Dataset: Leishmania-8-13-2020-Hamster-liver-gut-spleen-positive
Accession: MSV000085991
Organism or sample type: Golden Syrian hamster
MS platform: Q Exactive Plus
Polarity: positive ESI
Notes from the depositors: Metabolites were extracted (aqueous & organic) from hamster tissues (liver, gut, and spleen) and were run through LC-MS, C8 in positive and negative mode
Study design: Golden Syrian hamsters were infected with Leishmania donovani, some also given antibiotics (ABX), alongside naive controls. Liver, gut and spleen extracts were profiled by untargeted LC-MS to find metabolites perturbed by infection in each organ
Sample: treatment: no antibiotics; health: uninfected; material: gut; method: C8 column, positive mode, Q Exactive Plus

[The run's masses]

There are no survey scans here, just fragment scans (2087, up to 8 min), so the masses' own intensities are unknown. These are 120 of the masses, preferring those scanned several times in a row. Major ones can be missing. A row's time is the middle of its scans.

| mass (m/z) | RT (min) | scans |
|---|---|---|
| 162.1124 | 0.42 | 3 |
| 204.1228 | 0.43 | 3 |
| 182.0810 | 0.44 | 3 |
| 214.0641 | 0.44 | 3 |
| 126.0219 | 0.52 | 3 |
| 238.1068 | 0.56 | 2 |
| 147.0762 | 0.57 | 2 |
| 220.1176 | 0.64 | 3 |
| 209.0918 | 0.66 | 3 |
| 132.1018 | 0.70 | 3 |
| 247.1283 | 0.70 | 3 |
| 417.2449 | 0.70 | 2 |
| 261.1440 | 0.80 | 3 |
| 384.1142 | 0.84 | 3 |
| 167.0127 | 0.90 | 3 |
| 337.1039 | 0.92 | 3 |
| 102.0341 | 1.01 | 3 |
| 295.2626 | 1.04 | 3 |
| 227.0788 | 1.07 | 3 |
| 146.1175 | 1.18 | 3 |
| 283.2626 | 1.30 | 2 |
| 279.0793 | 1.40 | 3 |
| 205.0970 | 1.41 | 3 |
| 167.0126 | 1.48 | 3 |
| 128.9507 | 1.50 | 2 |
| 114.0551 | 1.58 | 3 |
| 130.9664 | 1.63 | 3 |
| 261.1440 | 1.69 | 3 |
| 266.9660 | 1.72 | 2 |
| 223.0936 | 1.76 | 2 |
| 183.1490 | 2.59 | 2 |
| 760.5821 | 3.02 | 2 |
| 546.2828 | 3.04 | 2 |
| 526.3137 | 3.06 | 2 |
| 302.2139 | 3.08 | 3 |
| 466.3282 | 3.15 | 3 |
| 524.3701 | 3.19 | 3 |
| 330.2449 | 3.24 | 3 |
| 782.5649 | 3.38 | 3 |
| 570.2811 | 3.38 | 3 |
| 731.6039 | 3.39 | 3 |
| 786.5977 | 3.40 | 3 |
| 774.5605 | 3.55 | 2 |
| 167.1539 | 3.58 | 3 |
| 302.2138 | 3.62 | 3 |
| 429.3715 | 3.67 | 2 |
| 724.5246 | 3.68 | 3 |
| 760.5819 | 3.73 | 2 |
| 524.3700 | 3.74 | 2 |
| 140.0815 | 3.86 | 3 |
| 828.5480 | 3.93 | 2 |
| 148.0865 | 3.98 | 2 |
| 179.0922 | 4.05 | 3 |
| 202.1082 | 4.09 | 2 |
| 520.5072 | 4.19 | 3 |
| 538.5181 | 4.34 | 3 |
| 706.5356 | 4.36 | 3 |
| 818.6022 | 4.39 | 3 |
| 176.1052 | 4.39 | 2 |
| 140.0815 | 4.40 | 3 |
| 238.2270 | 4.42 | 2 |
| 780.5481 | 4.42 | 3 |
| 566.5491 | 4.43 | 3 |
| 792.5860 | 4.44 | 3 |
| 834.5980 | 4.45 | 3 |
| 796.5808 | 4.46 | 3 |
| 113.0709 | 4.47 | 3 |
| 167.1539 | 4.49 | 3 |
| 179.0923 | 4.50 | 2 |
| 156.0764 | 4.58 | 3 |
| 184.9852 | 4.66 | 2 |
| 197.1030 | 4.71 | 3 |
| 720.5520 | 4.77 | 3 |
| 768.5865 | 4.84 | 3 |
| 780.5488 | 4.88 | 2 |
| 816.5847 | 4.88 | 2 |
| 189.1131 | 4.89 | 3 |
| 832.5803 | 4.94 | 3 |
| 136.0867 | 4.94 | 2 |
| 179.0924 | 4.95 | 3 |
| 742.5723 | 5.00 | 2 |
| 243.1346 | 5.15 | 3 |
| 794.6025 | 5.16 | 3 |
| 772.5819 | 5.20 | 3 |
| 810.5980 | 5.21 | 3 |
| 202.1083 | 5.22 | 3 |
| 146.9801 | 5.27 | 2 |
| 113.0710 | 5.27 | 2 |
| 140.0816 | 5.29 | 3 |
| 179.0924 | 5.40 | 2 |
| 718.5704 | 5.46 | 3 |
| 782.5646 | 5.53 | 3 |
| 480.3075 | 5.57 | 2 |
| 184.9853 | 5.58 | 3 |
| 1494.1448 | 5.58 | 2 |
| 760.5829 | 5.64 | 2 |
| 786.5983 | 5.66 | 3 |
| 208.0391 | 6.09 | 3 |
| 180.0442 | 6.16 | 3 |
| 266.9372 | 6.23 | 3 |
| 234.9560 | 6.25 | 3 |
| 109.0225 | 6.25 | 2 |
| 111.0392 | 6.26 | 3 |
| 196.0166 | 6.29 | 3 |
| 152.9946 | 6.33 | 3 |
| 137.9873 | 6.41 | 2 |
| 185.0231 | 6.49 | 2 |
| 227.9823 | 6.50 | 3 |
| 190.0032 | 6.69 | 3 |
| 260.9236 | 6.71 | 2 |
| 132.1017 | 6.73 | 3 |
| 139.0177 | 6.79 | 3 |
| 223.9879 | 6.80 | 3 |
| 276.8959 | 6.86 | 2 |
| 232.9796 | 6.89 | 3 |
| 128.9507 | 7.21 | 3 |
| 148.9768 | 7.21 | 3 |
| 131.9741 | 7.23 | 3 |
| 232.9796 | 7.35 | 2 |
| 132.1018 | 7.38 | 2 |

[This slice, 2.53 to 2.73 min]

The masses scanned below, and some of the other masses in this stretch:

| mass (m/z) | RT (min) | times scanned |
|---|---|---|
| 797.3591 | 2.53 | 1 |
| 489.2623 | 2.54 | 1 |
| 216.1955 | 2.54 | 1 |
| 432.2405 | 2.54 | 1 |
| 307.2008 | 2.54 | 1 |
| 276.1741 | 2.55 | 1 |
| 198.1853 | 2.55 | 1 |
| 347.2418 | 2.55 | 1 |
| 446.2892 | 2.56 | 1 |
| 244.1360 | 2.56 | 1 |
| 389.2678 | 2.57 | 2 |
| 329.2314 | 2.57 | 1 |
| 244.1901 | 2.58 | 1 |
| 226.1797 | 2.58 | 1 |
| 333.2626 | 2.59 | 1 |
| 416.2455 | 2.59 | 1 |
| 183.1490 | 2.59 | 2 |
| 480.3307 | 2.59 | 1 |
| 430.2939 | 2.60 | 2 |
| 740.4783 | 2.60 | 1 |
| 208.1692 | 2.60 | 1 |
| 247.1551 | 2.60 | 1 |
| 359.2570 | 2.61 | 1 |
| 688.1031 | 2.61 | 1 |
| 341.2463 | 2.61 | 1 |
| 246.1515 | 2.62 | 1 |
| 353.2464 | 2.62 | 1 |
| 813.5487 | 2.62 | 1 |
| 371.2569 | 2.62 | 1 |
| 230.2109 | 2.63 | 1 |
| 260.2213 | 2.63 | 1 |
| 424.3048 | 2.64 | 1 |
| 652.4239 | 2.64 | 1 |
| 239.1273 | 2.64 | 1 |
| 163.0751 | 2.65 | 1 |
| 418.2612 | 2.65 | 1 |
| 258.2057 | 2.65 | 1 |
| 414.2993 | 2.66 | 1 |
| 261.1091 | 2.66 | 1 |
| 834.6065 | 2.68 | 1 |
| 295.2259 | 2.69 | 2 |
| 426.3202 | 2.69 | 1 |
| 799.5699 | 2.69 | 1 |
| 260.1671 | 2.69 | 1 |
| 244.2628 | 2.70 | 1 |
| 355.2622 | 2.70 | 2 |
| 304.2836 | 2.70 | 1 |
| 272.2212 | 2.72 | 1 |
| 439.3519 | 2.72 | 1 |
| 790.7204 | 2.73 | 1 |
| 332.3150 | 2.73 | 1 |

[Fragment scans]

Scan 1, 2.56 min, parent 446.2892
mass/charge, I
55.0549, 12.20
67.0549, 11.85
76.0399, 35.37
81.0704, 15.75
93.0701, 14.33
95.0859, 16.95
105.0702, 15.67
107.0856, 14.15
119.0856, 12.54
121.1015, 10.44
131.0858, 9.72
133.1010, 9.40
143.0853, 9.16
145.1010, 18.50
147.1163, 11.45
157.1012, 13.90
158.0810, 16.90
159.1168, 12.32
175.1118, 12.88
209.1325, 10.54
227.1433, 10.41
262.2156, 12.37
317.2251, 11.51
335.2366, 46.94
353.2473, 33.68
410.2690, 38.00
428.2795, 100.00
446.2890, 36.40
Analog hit: glycohyocholic acid | CC(CCC(=O)NCC(=O)O)C1CCC2C3C(O)C(O)C4CC(O)CCC4(C)C3CCC12C | [M+H-H2O]+ | delta -2.0157 | -H2. That gives C26H40NO5+. The scaffold is a hypothesis.
Assigned peaks:
- 446.2890: precursor
- 428.2795: C26H38NO4+ loss of H2O
- 410.2690: C26H36NO3+ loss of 2 H2O
- 353.2473: C24H33O2+ loss of C2H7NO3
- 335.2366: C24H31O+
- 227.1433: C16H19O+
- 209.1325: C16H17+
- 175.1118: C12H15O+
- 159.1168: C12H15+
- 158.0810: C7H12NO3+
- 157.1012: C12H13+
- 147.1163: C11H15+
- 145.1010: C11H13+
- 143.0853: C11H11+
- 133.1010: C10H13+
- 131.0858: C10H11+
- 121.1015: C9H13+
- 119.0856: C9H11+
- 107.0856: C8H11+
- 105.0702: C8H9+
- 95.0859: C7H11+
- 93.0701: C7H9+
- 81.0704: C6H9+
- 76.0399: C2H6NO2+

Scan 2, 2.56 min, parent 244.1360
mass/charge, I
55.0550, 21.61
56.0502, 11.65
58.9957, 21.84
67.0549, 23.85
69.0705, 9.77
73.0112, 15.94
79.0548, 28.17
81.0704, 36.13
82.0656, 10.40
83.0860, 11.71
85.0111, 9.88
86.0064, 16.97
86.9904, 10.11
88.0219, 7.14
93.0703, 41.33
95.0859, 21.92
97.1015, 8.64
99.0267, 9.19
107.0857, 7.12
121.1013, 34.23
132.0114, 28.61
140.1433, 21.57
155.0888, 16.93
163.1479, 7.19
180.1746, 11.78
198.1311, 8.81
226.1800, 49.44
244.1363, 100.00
C12H22NO2S+; most likely C12H21NO2S as [M+H]+. No structure assigned. (p = 0.82).
Assigned peaks:
- 244.1363: precursor
- 198.1311: C11H20NS+ loss of CH2O2
- 180.1746: C12H22N+ loss of O2S
- 163.1479: C12H19+ loss of H3NO2S
- 155.0888: C9H15S+ loss of C3H7NO2
- 140.1433: C9H18N+
- 132.0114: C4H6NO2S+
- 121.1013: C9H13+
- 107.0857: C8H11+
- 99.0267: C5H7S+
- 97.1015: C7H13+
- 95.0859: C7H11+
- 93.0703: C7H9+
- 88.0219: C3H6NS+
- 86.9904: C3H3OS+
- 86.0064: C3H4NS+
- 85.0111: C4H5S+
- 83.0860: C6H11+
- 82.0656: C5H8N+
- 81.0704: C6H9+
- 79.0548: C6H7+
- 73.0112: C3H5S+
- 69.0705: C5H9+
- 67.0549: C5H7+
- 58.9957: C2H3S+
- 56.0502: C3H6N+
- 55.0550: C4H7+
Structure candidates for C12H21NO2S [M+H]+, most likely first:
- CCCCCC=CCC1NC(C(=O)O)CS1 (in silico) (18%)
- none of these (82%)

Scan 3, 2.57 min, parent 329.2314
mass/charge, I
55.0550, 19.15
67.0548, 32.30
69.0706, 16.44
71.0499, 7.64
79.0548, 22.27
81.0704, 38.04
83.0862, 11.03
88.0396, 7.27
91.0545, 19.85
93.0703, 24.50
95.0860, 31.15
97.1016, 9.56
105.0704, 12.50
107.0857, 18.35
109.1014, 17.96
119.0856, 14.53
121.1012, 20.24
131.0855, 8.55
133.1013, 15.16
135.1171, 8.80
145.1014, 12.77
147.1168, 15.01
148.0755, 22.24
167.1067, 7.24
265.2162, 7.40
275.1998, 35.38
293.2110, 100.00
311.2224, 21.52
Composition C18H33O5+; not identified further. (p = 1.00). Class: Fatty Acyls.
Assigned peaks:
- 311.2224: C18H31O4+ loss of H2O
- 293.2110: C18H29O3+ loss of 2 H2O
- 265.2162: C17H29O2+ loss of CH2O2 + H2O
- 167.1067: C10H15O2+
- 147.1168: C11H15+
- 145.1014: C11H13+
- 135.1171: C10H15+
- 133.1013: C10H13+
- 131.0855: C10H11+
- 121.1012: C9H13+
- 119.0856: C9H11+
- 109.1014: C8H13+
- 107.0857: C8H11+
- 105.0704: C8H9+
- 97.1016: C7H13+
- 95.0860: C7H11+
- 93.0703: C7H9+
- 91.0545: C7H7+
- 83.0862: C6H11+
- 81.0704: C6H9+
- 79.0548: C6H7+
- 71.0499: C4H7O+
- 69.0706: C5H9+
- 67.0548: C5H7+
- 55.0550: C4H7+

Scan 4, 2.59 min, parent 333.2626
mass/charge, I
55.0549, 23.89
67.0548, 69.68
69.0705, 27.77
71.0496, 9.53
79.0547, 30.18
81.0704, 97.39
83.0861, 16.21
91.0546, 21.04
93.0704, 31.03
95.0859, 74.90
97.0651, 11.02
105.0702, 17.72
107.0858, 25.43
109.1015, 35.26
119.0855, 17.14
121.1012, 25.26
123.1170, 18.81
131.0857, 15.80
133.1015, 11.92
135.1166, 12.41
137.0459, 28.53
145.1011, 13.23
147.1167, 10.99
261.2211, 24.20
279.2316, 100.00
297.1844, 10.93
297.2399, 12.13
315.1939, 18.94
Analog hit: 13,14-dihydro Prostaglandin F1-alpha | CCCCCC(O)CCC1C(O)CC(O)C1CCCCCCC(=O)O | [M+H]+ | delta -26.0157 | -C2H2. Ion C18H37O5+, neutral C18H36O5. Suggests C2H2 fewer. The scaffold is a hypothesis.
Assigned peaks:
- 279.2316: C18H31O2+ loss of 3 H2O
- 261.2211: C18H29O+
- 147.1167: C11H15+
- 145.1011: C11H13+
- 135.1166: C10H15+
- 133.1015: C10H13+
- 131.0857: C10H11+
- 123.1170: C9H15+
- 121.1012: C9H13+
- 119.0855: C9H11+
- 109.1015: C8H13+
- 107.0858: C8H11+
- 105.0702: C8H9+
- 95.0859: C7H11+
- 93.0704: C7H9+
- 91.0546: C7H7+
- 83.0861: C6H11+
- 81.0704: C6H9+
- 79.0547: C6H7+
- 69.0705: C5H9+
- 67.0548: C5H7+
- 55.0549: C4H7+

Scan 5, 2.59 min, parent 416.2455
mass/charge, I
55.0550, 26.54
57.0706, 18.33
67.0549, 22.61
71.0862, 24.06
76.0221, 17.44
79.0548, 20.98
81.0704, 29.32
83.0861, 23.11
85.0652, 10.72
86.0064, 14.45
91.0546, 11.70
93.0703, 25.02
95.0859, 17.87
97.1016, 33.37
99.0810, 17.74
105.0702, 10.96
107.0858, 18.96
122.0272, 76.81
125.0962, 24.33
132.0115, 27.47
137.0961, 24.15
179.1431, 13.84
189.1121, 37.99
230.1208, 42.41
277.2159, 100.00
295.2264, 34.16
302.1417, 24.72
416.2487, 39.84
C21H38NO5S+; most likely C21H37NO5S as [M+H]+. No structure assigned. (p = 0.74).
Assigned peaks:
- 416.2487: precursor
- 302.1417: C14H24NO4S+
- 295.2264: C18H31O3+
- 277.2159: C18H29O2+
- 230.1208: C11H20NO2S+
- 189.1121: C9H17O4+
- 179.1431: C12H19O+
- 137.0961: C9H13O+
- 132.0115: C4H6NO2S+
- 125.0962: C8H13O+
- 122.0272: C3H8NO2S+
- 107.0858: C8H11+
- 105.0702: C8H9+
- 99.0810: C6H11O+
- 97.1016: C7H13+
- 95.0859: C7H11+
- 93.0703: C7H9+
- 91.0546: C7H7+
- 86.0064: C3H4NS+
- 85.0652: C5H9O+
- 83.0861: C6H11+
- 81.0704: C6H9+
- 79.0548: C6H7+
- 76.0221: C2H6NS+
- 71.0862: C5H11+
- 67.0549: C5H7+
- 57.0706: C4H9+
- 55.0550: C4H7+

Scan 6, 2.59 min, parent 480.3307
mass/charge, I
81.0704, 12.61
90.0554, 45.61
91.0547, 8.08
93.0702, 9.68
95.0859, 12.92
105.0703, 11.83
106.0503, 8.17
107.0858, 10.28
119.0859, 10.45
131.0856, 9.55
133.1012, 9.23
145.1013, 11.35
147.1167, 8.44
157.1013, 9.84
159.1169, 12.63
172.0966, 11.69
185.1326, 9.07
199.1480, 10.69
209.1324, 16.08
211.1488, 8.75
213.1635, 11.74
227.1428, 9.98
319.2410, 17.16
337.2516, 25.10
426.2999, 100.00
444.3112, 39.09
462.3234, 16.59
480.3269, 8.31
Ala-CA, CC(NC(=O)CCC(C)C1CCC2C3C(O)CC4CC(O)CCC4(C)C3CC(O)C12C)C(=O)O or a close isomer (C27H45NO6, [M+H]+). (p = 0.91). Class: Steroids and steroid derivatives.
Assigned peaks:
- 462.3234: C27H44NO5+ loss of H2O
- 444.3112: C27H42NO4+ loss of 2 H2O
- 426.2999: C27H40NO3+ loss of 3 H2O
- 227.1428: C16H19O+
- 213.1635: C16H21+
- 211.1488: C16H19+
- 209.1324: C16H17+
- 199.1480: C15H19+
- 185.1326: C14H17+
- 172.0966: C8H14NO3+
- 159.1169: C12H15+
- 157.1013: C12H13+
- 147.1167: C11H15+
- 145.1013: C11H13+
- 133.1012: C10H13+
- 131.0856: C10H11+
- 119.0859: C9H11+
- 107.0858: C8H11+
- 106.0503: C3H8NO3+
- 105.0703: C8H9+
- 95.0859: C7H11+
- 93.0702: C7H9+
- 91.0547: C7H7+
- 90.0554: C3H8NO2+
- 81.0704: C6H9+
Structure candidates for C27H45NO6 [M+H]+, most likely first:
- Ala-CA, CC(NC(=O)CCC(C)C1CCC2C3C(O)CC4CC(O)CCC4(C)C3CC(O)C12C)C(=O)O (17%)
- CC(CCC(=O)NCCC(=O)O)C1CCC2C3C(O)CC4CC(O)CCC4(C)C3CC(O)C12C (3%)
- none of these (80%)

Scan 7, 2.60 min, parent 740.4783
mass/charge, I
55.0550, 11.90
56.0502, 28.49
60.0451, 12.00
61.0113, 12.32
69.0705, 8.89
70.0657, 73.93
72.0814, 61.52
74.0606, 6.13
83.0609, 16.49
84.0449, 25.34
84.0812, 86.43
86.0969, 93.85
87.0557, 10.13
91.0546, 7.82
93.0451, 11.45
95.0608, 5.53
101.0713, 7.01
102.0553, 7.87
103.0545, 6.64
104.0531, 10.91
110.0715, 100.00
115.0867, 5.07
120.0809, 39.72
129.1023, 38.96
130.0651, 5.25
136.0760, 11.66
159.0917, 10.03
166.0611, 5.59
Small ions: 159.0917 C10H11N2+, 136.0760 C8H10NO+, 130.0651 C9H8N+, 120.0809 C8H10N+, 115.0867 C5H11N2O+, 110.0715 C5H8N3+, 103.0545 C8H7+, 102.0553 C4H8NO2+, 101.0713 C4H9N2O+, 95.0608 C5H7N2+, 93.0451 C5H5N2+, 91.0546 C7H7+, 87.0557 C3H7N2O+, 86.0969 C5H12N+, 84.0812 C5H10N+, 84.0449 C4H6NO+, 83.0609 C4H7N2+, 74.0606 C3H8NO+, 72.0814 C4H10N+, 70.0657 C4H8N+, 69.0705 C5H9+, 60.0451 C2H6NO+, 56.0502 C3H6N+, 55.0550 C4H7+. Commonly read as 120.0809 (phenylalanine immonium), 110.0715 (histidine immonium), 86.0969 (leucine or isoleucine immonium), though other structures fit.

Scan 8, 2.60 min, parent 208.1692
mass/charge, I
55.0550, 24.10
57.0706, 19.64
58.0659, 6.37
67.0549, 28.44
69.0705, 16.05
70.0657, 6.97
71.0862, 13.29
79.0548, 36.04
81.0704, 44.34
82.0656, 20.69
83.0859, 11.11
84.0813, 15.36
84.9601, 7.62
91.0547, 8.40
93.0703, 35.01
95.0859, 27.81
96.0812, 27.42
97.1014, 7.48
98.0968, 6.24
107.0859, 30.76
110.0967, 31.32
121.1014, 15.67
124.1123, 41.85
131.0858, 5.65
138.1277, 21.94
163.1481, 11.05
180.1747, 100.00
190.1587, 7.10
Composition C13H22NO+; not identified further. (p = 0.97).
Assigned peaks:
- 190.1587: C13H20N+ loss of H2O
- 180.1747: C12H22N+ loss of CO
- 163.1481: C12H19+ loss of CH3NO
- 138.1277: C9H16N+ loss of C4H6O
- 131.0858: C10H11+
- 124.1123: C8H14N+ loss of C5H8O
- 121.1014: C9H13+ loss of C4H9NO
- 110.0967: C7H12N+ loss of C6H10O
- 107.0859: C8H11+
- 98.0968: C6H12N+
- 97.1014: C7H13+
- 96.0812: C6H10N+
- 95.0859: C7H11+
- 93.0703: C7H9+
- 91.0547: C7H7+
- 84.0813: C5H10N+
- 83.0859: C6H11+
- 82.0656: C5H8N+
- 81.0704: C6H9+
- 79.0548: C6H7+
- 71.0862: C5H11+
- 70.0657: C4H8N+
- 69.0705: C5H9+
- 67.0549: C5H7+
- 58.0659: C3H8N+
- 57.0706: C4H9+
- 55.0550: C4H7+

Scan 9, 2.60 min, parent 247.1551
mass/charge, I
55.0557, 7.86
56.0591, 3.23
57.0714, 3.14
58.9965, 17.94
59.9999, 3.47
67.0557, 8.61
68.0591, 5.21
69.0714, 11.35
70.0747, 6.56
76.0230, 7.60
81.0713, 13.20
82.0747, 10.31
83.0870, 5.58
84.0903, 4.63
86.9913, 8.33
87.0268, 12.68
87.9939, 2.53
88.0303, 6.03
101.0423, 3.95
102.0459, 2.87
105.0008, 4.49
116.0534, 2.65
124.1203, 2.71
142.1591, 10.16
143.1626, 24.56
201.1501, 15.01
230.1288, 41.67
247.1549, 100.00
Best ion formula, uncertain: C12H24NO2S+. The selected precursor is its M+1 isotope peak.

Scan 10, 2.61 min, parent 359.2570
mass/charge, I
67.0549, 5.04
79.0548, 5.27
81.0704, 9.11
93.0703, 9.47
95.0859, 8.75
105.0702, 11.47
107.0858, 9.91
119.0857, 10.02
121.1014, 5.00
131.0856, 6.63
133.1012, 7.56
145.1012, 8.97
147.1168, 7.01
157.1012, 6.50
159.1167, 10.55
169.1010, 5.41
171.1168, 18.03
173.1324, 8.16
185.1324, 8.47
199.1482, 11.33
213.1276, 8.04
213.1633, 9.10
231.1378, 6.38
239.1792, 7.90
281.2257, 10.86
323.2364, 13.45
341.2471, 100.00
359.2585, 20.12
Composition C23H35O3+; not identified further. (p = 1.00).
Assigned peaks:
- 359.2585: precursor
- 341.2471: C23H33O2+ loss of H2O
- 323.2364: C23H31O+ loss of 2 H2O
- 239.1792: C18H23+
- 231.1378: C15H19O2+
- 213.1633: C16H21+
- 213.1276: C15H17O+
- 199.1482: C15H19+
- 185.1324: C14H17+
- 173.1324: C13H17+
- 171.1168: C13H15+
- 169.1010: C13H13+
- 159.1167: C12H15+
- 157.1012: C12H13+
- 147.1168: C11H15+
- 145.1012: C11H13+
- 133.1012: C10H13+
- 131.0856: C10H11+
- 121.1014: C9H13+
- 119.0857: C9H11+
- 107.0858: C8H11+
- 105.0702: C8H9+
- 95.0859: C7H11+
- 93.0703: C7H9+
- 81.0704: C6H9+
- 79.0548: C6H7+
- 67.0549: C5H7+

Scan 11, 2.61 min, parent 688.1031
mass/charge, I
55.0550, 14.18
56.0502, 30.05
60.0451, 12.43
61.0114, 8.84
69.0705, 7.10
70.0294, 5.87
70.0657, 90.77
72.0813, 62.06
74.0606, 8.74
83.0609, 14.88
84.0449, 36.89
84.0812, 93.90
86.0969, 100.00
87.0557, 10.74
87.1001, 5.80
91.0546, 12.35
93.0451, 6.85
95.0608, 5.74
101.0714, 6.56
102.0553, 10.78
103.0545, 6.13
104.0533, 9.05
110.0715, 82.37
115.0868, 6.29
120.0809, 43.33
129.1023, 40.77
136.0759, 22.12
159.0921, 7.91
Small ions: 159.0921 C10H11N2+, 120.0809 C8H10N+, 115.0868 C5H11N2O+, 110.0715 C5H8N3+, 103.0545 C8H7+, 102.0553 C4H8NO2+, 101.0714 C4H9N2O+, 95.0608 C5H7N2+, 93.0451 C5H5N2+, 91.0546 C7H7+, 87.0557 C3H7N2O+, 86.0969 C5H12N+, 84.0812 C5H10N+, 84.0449 C4H6NO+, 83.0609 C4H7N2+, 74.0606 C3H8NO+, 72.0813 C4H10N+, 70.0657 C4H8N+, 70.0294 C3H4NO+, 69.0705 C5H9+, 60.0451 C2H6NO+, 56.0502 C3H6N+, 55.0550 C4H7+. Commonly read as 120.0809 (phenylalanine immonium), 110.0715 (histidine immonium), 84.0812 (lysine or pipecolate immonium), though other structures fit.

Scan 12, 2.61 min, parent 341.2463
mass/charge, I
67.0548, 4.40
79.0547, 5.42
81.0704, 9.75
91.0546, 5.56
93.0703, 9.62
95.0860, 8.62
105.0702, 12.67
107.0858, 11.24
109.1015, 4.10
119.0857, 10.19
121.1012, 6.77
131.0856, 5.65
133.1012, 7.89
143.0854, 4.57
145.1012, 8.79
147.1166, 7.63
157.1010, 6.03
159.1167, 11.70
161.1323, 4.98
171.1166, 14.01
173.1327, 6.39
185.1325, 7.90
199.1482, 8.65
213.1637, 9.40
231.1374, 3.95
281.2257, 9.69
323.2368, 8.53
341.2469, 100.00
Composition C23H33O2+; not identified further. (p = 1.00). Class: Steroids and steroid derivatives.
Assigned peaks:
- 341.2469: precursor
- 323.2368: C23H31O+ loss of H2O
- 213.1637: C16H21+
- 199.1482: C15H19+
- 185.1325: C14H17+
- 173.1327: C13H17+
- 171.1166: C13H15+
- 161.1323: C12H17+
- 159.1167: C12H15+
- 157.1010: C12H13+
- 147.1166: C11H15+
- 145.1012: C11H13+
- 143.0854: C11H11+
- 133.1012: C10H13+
- 131.0856: C10H11+
- 121.1012: C9H13+
- 119.0857: C9H11+
- 109.1015: C8H13+
- 107.0858: C8H11+
- 105.0702: C8H9+
- 95.0860: C7H11+
- 93.0703: C7H9+
- 91.0546: C7H7+
- 81.0704: C6H9+
- 79.0547: C6H7+
- 67.0548: C5H7+

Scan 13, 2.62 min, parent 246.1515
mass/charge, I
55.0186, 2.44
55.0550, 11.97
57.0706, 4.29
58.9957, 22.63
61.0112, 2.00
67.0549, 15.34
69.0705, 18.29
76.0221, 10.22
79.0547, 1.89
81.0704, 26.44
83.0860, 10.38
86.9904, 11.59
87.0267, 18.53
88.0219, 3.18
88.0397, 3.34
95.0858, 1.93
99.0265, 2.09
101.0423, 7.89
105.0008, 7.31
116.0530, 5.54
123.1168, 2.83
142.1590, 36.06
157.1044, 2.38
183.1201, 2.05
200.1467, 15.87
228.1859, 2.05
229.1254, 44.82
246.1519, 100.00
Composition C12H24NO2S+; not identified further. (p = 1.00).
Assigned peaks:
- 246.1519: precursor
- 229.1254: C12H21O2S+ loss of NH3
- 200.1467: C11H22NS+ loss of CH2O2
- 183.1201: C11H19S+ loss of CH5NO2
- 157.1044: C9H17S+ loss of C3H7NO2
- 142.1590: C9H20N+
- 123.1168: C9H15+
- 116.0530: C5H10NS+
- 105.0008: C3H5O2S+
- 101.0423: C5H9S+
- 99.0265: C5H7S+
- 95.0858: C7H11+
- 88.0397: C3H6NO2+
- 88.0219: C3H6NS+
- 87.0267: C4H7S+
- 86.9904: C3H3OS+
- 83.0860: C6H11+
- 81.0704: C6H9+
- 79.0547: C6H7+
- 76.0221: C2H6NS+
- 69.0705: C5H9+
- 67.0549: C5H7+
- 61.0112: C2H5S+
- 58.9957: C2H3S+
- 57.0706: C4H9+
- 55.0550: C4H7+
- 55.0186: C3H3O+

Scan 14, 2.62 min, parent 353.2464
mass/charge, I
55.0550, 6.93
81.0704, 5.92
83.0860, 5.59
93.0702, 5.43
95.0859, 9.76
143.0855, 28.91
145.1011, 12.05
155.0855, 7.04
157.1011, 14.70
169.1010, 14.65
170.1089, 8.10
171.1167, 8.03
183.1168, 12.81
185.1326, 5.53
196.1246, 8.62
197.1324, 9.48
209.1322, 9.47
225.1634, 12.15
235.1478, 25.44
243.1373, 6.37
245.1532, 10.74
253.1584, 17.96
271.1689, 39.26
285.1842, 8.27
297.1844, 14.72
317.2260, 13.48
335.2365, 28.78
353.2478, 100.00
Composition C24H33O2+; not identified further. (p = 0.99). Class: Steroids and steroid derivatives. Possibly formed in the source.
Assigned peaks:
- 353.2478: precursor
- 335.2365: C24H31O+ loss of H2O
- 317.2260: C24H29+ loss of 2 H2O
- 297.1844: C20H25O2+ loss of C4H8
- 271.1689: C18H23O2+ loss of C6H10
- 253.1584: C18H21O+
- 245.1532: C16H21O2+
- 235.1478: C18H19+
- 225.1634: C17H21+
- 209.1322: C16H17+
- 197.1324: C15H17+
- 196.1246: C15H16+•
- 185.1326: C14H17+
- 183.1168: C14H15+
- 171.1167: C13H15+
- 170.1089: C13H14+•
- 169.1010: C13H13+
- 157.1011: C12H13+
- 155.0855: C12H11+
- 145.1011: C11H13+
- 143.0855: C11H11+
- 95.0859: C7H11+
- 93.0702: C7H9+
- 83.0860: C6H11+
- 81.0704: C6H9+
- 55.0550: C4H7+

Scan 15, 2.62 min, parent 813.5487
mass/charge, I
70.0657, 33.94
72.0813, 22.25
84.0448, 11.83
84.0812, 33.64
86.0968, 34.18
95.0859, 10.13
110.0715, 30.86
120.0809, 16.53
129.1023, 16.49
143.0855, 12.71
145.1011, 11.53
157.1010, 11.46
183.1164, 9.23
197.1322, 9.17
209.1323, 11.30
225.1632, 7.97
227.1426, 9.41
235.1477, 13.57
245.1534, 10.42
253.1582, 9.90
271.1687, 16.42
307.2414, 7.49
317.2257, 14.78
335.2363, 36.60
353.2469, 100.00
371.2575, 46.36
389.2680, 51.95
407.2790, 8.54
Small ions: 157.1010 C12H13+, 145.1011 C11H13+, 143.0855 C11H11+, 120.0809 C8H10N+, 110.0715 C5H8N3+, 95.0859 C7H11+, 86.0968 C5H12N+, 84.0812 C5H10N+, 84.0448 C4H6NO+, 72.0813 C4H10N+, 70.0657 C4H8N+. Commonly read as 120.0809 (phenylalanine immonium), 110.0715 (histidine immonium), 86.0968 (leucine or isoleucine immonium), though other structures fit.

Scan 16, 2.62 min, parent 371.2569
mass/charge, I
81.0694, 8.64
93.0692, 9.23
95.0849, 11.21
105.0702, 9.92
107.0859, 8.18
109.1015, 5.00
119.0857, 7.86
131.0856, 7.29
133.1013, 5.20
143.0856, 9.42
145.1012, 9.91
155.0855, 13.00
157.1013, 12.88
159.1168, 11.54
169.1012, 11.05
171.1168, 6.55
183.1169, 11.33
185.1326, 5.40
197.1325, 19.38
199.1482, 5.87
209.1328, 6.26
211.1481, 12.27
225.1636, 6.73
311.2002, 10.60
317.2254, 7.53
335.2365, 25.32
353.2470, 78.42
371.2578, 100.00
Composition C24H35O3+; not identified further. (p = 1.00). Class: Steroids and steroid derivatives.
Assigned peaks:
- 371.2578: precursor
- 353.2470: C24H33O2+ loss of H2O
- 335.2365: C24H31O+ loss of 2 H2O
- 311.2002: C21H27O2+ loss of C3H8O
- 225.1636: C17H21+
- 211.1481: C16H19+
- 209.1328: C16H17+
- 199.1482: C15H19+
- 197.1325: C15H17+
- 185.1326: C14H17+
- 183.1169: C14H15+
- 171.1168: C13H15+
- 169.1012: C13H13+
- 159.1168: C12H15+
- 157.1013: C12H13+
- 155.0855: C12H11+
- 145.1012: C11H13+
- 143.0856: C11H11+
- 133.1013: C10H13+
- 131.0856: C10H11+
- 119.0857: C9H11+
- 109.1015: C8H13+
- 107.0859: C8H11+
- 105.0702: C8H9+
- 95.0849: C7H11+
- 93.0692: C7H9+
- 81.0694: C6H9+

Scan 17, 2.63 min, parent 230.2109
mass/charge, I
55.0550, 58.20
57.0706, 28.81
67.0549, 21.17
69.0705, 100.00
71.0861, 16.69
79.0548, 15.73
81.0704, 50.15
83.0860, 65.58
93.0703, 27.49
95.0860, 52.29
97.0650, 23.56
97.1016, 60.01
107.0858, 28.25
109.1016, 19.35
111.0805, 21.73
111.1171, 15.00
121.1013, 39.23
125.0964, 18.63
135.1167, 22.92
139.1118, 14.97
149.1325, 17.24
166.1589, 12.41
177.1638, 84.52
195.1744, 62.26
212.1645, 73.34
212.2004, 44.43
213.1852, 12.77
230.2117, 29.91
C13H28NO2+; most likely C13H27NO2 as [M+H]+. No structure assigned. (p = 0.81).
Assigned peaks:
- 230.2117: precursor
- 213.1852: C13H25O2+ loss of NH3
- 195.1744: C13H23O+ loss of H2O + NH3
- 177.1638: C13H21+ loss of 2 H2O + NH3
- 166.1589: C11H20N+
- 149.1325: C11H17+
- 135.1167: C10H15+
- 125.0964: C8H13O+
- 121.1013: C9H13+
- 111.1171: C8H15+
- 111.0805: C7H11O+
- 109.1016: C8H13+
- 107.0858: C8H11+
- 97.1016: C7H13+
- 97.0650: C6H9O+
- 95.0860: C7H11+
- 93.0703: C7H9+
- 83.0860: C6H11+
- 81.0704: C6H9+
- 79.0548: C6H7+
- 71.0861: C5H11+
- 69.0705: C5H9+
- 67.0549: C5H7+
- 57.0706: C4H9+
- 55.0550: C4H7+
Structure candidates for C13H27NO2 [M+H]+, most likely first:
- NC(=O)CCCCCCCCCCCCO (in silico) (7%)
- 13-amino-tridecanoic acid, NCCCCCCCCCCCCC(=O)O (5%)
- 12-aminotridecanoic acid, CC(N)CCCCCCCCCCC(=O)O (5%)
- none of these (83%)

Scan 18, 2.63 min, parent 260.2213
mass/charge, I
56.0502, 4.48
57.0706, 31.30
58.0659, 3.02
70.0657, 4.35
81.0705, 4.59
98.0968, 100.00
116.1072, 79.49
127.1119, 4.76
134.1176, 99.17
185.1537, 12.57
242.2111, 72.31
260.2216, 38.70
Tentatively N,N-bis(2-hydroxypropyl)octanamide, CCCCCCCC(=O)N(CC(C)O)CC(C)O (C14H29NO3, [M+H]+). (p = 0.66). Class: Fatty Acyls.
Assigned peaks:
- 260.2216: precursor
- 242.2111: C14H28NO2+ loss of H2O
- 185.1537: C11H21O2+ loss of C3H9NO
- 134.1176: C6H16NO2+
- 127.1119: C8H15O+
- 116.1072: C6H14NO+
- 98.0968: C6H12N+
- 81.0705: C6H9+
- 70.0657: C4H8N+
- 57.0706: C4H9+
- 56.0502: C3H6N+
Structure candidates for C14H29NO3 [M+H]+, most likely first:
- N,N-bis(2-hydroxypropyl)octanamide, CCCCCCCC(=O)N(CC(C)O)CC(C)O (66%)
- none of these (34%)

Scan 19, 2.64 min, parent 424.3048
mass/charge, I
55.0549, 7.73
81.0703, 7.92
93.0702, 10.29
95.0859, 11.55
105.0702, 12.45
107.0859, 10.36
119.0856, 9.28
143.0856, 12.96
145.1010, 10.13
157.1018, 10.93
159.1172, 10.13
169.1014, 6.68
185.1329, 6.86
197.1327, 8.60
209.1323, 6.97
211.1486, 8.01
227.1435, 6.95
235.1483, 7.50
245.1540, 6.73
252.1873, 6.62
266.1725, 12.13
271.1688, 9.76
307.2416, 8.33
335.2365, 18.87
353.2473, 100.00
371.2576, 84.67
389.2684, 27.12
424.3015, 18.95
Composition C24H42NO5+; not identified further. (p = 1.00). Class: Steroids and steroid derivatives.
Assigned peaks:
- 389.2684: C24H37O4+ loss of H2O + NH3
- 371.2576: C24H35O3+ loss of 2 H2O + NH3
- 353.2473: C24H33O2+
- 335.2365: C24H31O+
- 307.2416: C23H31+
- 227.1435: C16H19O+
- 211.1486: C16H19+
- 209.1323: C16H17+
- 197.1327: C15H17+
- 185.1329: C14H17+
- 169.1014: C13H13+
- 159.1172: C12H15+
- 157.1018: C12H13+
- 145.1010: C11H13+
- 143.0856: C11H11+
- 119.0856: C9H11+
- 107.0859: C8H11+
- 105.0702: C8H9+
- 95.0859: C7H11+
- 93.0702: C7H9+
- 81.0703: C6H9+
- 55.0549: C4H7+

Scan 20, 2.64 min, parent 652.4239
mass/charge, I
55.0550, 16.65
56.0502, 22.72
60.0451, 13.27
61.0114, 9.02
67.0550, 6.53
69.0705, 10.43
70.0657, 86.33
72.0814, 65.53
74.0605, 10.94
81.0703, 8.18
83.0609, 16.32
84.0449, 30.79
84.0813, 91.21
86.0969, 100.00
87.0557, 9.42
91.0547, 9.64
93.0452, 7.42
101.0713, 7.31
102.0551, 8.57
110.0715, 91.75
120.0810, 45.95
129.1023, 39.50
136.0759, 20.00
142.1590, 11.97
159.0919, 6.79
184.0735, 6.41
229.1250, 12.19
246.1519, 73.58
Small ions: 159.0919 C10H11N2+, 142.1590 C9H20N+, 136.0759 C8H10NO+, 120.0810 C8H10N+, 110.0715 C5H8N3+, 102.0551 C4H8NO2+, 101.0713 C4H9N2O+, 93.0452 C5H5N2+, 91.0547 C7H7+, 87.0557 C3H7N2O+, 86.0969 C5H12N+, 84.0813 C5H10N+, 84.0449 C4H6NO+, 83.0609 C4H7N2+, 81.0703 C6H9+, 74.0605 C3H8NO+, 72.0814 C4H10N+, 70.0657 C4H8N+, 69.0705 C5H9+, 67.0550 C5H7+, 60.0451 C2H6NO+, 56.0502 C3H6N+, 55.0550 C4H7+. Commonly read as 136.0759 (tyrosine immonium), 120.0810 (phenylalanine immonium), 110.0715 (histidine immonium), though other structures fit.

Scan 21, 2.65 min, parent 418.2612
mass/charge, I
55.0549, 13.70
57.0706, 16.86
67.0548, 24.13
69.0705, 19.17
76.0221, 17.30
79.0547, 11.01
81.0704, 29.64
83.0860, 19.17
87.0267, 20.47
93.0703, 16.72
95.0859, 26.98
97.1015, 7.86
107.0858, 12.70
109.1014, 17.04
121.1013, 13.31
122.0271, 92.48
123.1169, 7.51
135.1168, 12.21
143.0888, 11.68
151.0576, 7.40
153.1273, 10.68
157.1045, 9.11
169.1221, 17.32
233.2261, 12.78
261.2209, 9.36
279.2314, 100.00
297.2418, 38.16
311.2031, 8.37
C21H40NO5S+; most likely C21H39NO5S as [M+H]+. No structure assigned. (p = 0.89).
Assigned peaks:
- 297.2418: C18H33O3+
- 279.2314: C18H31O2+
- 261.2209: C18H29O+
- 233.2261: C17H29+
- 169.1221: C10H17O2+
- 157.1045: C9H17S+
- 153.1273: C10H17O+
- 151.0576: C9H11S+
- 143.0888: C8H15S+
- 135.1168: C10H15+
- 123.1169: C9H15+
- 122.0271: C3H8NO2S+
- 121.1013: C9H13+
- 109.1014: C8H13+
- 107.0858: C8H11+
- 97.1015: C7H13+
- 95.0859: C7H11+
- 93.0703: C7H9+
- 87.0267: C4H7S+
- 83.0860: C6H11+
- 81.0704: C6H9+
- 79.0547: C6H7+
- 76.0221: C2H6NS+
- 69.0705: C5H9+
- 67.0548: C5H7+
- 57.0706: C4H9+
- 55.0549: C4H7+

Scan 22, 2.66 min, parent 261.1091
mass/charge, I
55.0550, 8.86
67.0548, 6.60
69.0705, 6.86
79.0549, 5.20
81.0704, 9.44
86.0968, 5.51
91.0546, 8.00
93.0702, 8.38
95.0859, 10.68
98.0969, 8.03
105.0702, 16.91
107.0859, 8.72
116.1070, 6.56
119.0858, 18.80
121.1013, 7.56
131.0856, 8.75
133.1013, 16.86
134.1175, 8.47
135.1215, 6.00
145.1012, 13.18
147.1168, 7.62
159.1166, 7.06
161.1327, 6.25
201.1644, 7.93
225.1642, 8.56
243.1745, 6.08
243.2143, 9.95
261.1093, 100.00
Small ions: 161.1327 C12H17+, 159.1166 C12H15+, 147.1168 C11H15+, 145.1012 C11H13+, 134.1175 C6H16NO2+, 133.1013 C10H13+, 131.0856 C10H11+, 121.1013 C9H13+, 119.0858 C9H11+, 107.0859 C8H11+, 105.0702 C8H9+, 98.0969 C6H12N+, 95.0859 C7H11+, 93.0702 C7H9+, 91.0546 C7H7+, 86.0968 C5H12N+, 81.0704 C6H9+, 79.0549 C6H7+, 69.0705 C5H9+, 67.0548 C5H7+, 55.0550 C4H7+. Commonly read as 91.0546 (benzyl or tropylium), 86.0968 (leucine or isoleucine immonium), though other structures fit.

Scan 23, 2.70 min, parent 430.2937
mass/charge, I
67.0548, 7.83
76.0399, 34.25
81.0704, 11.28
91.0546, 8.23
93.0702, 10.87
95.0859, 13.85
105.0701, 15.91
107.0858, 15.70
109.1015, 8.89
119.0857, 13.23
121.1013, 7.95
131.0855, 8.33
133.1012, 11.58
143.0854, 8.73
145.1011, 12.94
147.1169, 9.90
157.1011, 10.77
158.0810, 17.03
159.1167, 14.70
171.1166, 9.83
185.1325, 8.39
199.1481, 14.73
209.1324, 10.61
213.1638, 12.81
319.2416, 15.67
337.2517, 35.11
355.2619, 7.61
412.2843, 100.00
Putatively glycocholic acid (C26H43NO6, [M+H-2H2O]+): CC(CCC(=O)NCC(=O)O)C1CCC2C3C(O)CC4CC(O)CCC4(C)C3CC(O)C12C Regioisomers cannot be ruled out by MS2.
Assigned peaks:
- 412.2843: C26H38NO3+ loss of H2O
- 319.2416: C24H31+
- 213.1638: C16H21+
- 209.1324: C16H17+
- 199.1481: C15H19+
- 185.1325: C14H17+
- 171.1166: C13H15+
- 159.1167: C12H15+
- 158.0810: C7H12NO3+
- 157.1011: C12H13+
- 147.1169: C11H15+
- 145.1011: C11H13+
- 143.0854: C11H11+
- 133.1012: C10H13+
- 131.0855: C10H11+
- 121.1013: C9H13+
- 119.0857: C9H11+
- 109.1015: C8H13+
- 107.0858: C8H11+
- 105.0701: C8H9+
- 95.0859: C7H11+
- 93.0702: C7H9+
- 81.0704: C6H9+
- 76.0399: C2H6NO2+

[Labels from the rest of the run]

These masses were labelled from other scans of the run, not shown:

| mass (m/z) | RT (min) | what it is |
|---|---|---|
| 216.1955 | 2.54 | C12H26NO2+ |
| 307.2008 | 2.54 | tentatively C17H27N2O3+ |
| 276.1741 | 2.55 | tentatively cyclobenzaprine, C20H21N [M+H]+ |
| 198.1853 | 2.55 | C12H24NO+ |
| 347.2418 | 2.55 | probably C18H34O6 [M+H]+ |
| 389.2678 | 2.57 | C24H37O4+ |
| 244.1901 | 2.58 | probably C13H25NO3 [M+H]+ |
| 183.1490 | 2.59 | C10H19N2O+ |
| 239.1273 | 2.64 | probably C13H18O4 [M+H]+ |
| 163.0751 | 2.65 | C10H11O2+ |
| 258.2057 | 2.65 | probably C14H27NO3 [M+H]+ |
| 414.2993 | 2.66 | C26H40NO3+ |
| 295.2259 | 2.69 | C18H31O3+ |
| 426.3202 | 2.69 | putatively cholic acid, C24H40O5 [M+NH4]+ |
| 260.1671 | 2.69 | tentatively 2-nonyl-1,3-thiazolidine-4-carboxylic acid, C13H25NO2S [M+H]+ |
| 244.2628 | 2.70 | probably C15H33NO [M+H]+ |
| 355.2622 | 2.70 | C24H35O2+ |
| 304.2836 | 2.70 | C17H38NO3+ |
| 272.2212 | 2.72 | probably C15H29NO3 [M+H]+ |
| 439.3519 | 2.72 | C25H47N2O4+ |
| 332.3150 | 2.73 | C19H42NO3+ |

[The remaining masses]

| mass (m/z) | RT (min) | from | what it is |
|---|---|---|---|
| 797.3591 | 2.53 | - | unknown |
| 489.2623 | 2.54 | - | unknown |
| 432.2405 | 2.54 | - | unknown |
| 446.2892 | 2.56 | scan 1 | C26H40NO5+ |
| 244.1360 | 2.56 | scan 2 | probably C12H21NO2S [M+H]+ |
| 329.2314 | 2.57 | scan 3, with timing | probably [M+H-H2O]+ of the molecule that gives 347.2418 (C18H34O6) |
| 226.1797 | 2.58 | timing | probably [M+H-H2O]+ of the molecule that gives 244.1901 (C13H25NO3) |
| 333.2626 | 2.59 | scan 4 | probably C18H36O5 [M+H]+ |
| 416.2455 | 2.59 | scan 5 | probably C21H37NO5S [M+H]+ |
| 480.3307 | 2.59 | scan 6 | Ala-CA or an isomer, C27H45NO6 [M+H]+ |
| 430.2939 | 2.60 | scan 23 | putatively glycocholic acid, C26H43NO6 [M+H-2H2O]+ |
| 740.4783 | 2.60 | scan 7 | unknown |
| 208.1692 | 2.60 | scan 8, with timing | probably [M+H-2H2O]+ of the molecule that gives 244.1901 (C13H25NO3) |
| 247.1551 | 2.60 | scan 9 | perhaps an isotope peak of C12H24NO2S+ |
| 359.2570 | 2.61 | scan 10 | C23H35O3+ |
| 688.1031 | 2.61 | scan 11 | unknown |
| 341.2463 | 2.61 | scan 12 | C23H33O2+ |
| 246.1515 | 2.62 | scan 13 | C12H24NO2S+ |
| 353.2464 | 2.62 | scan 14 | C24H33O2+ |
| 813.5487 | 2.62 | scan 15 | unknown |
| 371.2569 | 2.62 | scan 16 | C24H35O3+ |
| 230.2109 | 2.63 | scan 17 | probably C13H27NO2 [M+H]+ |
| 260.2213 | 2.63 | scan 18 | tentatively N,N-bis(2-hydroxypropyl)octanamide, C14H29NO3 [M+H]+, usually a lab contaminant |
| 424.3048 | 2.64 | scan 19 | C24H42NO5+ |
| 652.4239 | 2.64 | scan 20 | unknown |
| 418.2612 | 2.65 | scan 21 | probably C21H39NO5S [M+H]+ |
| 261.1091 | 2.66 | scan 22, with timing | probably [M+Na]+ of the molecule that gives 239.1273 (C13H18O4) |
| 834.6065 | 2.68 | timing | probably [2M+NH4]+ of the molecule that gives 426.3202 (putatively cholic acid) |
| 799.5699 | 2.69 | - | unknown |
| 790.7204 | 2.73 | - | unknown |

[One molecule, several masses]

- At 2.55 min, 2 masses probably come from one molecule, C18H34O6: 347.2418 [M+H]+ and 329.2314 [M+H-H2O]+.
- At 2.58 min, 3 masses probably come from one molecule, C13H25NO3: 244.1901 [M+H]+, 226.1797 [M+H-H2O]+ and 208.1692 [M+H-2H2O]+.
- At 2.64 min, 2 masses probably come from one molecule, C13H18O4: 239.1273 [M+H]+ and 261.1091 [M+Na]+.
- At 2.69 min, 2 masses probably come from one molecule, putatively cholic acid (C24H40O5): 426.3202 [M+NH4]+ and 834.6065 [2M+NH4]+.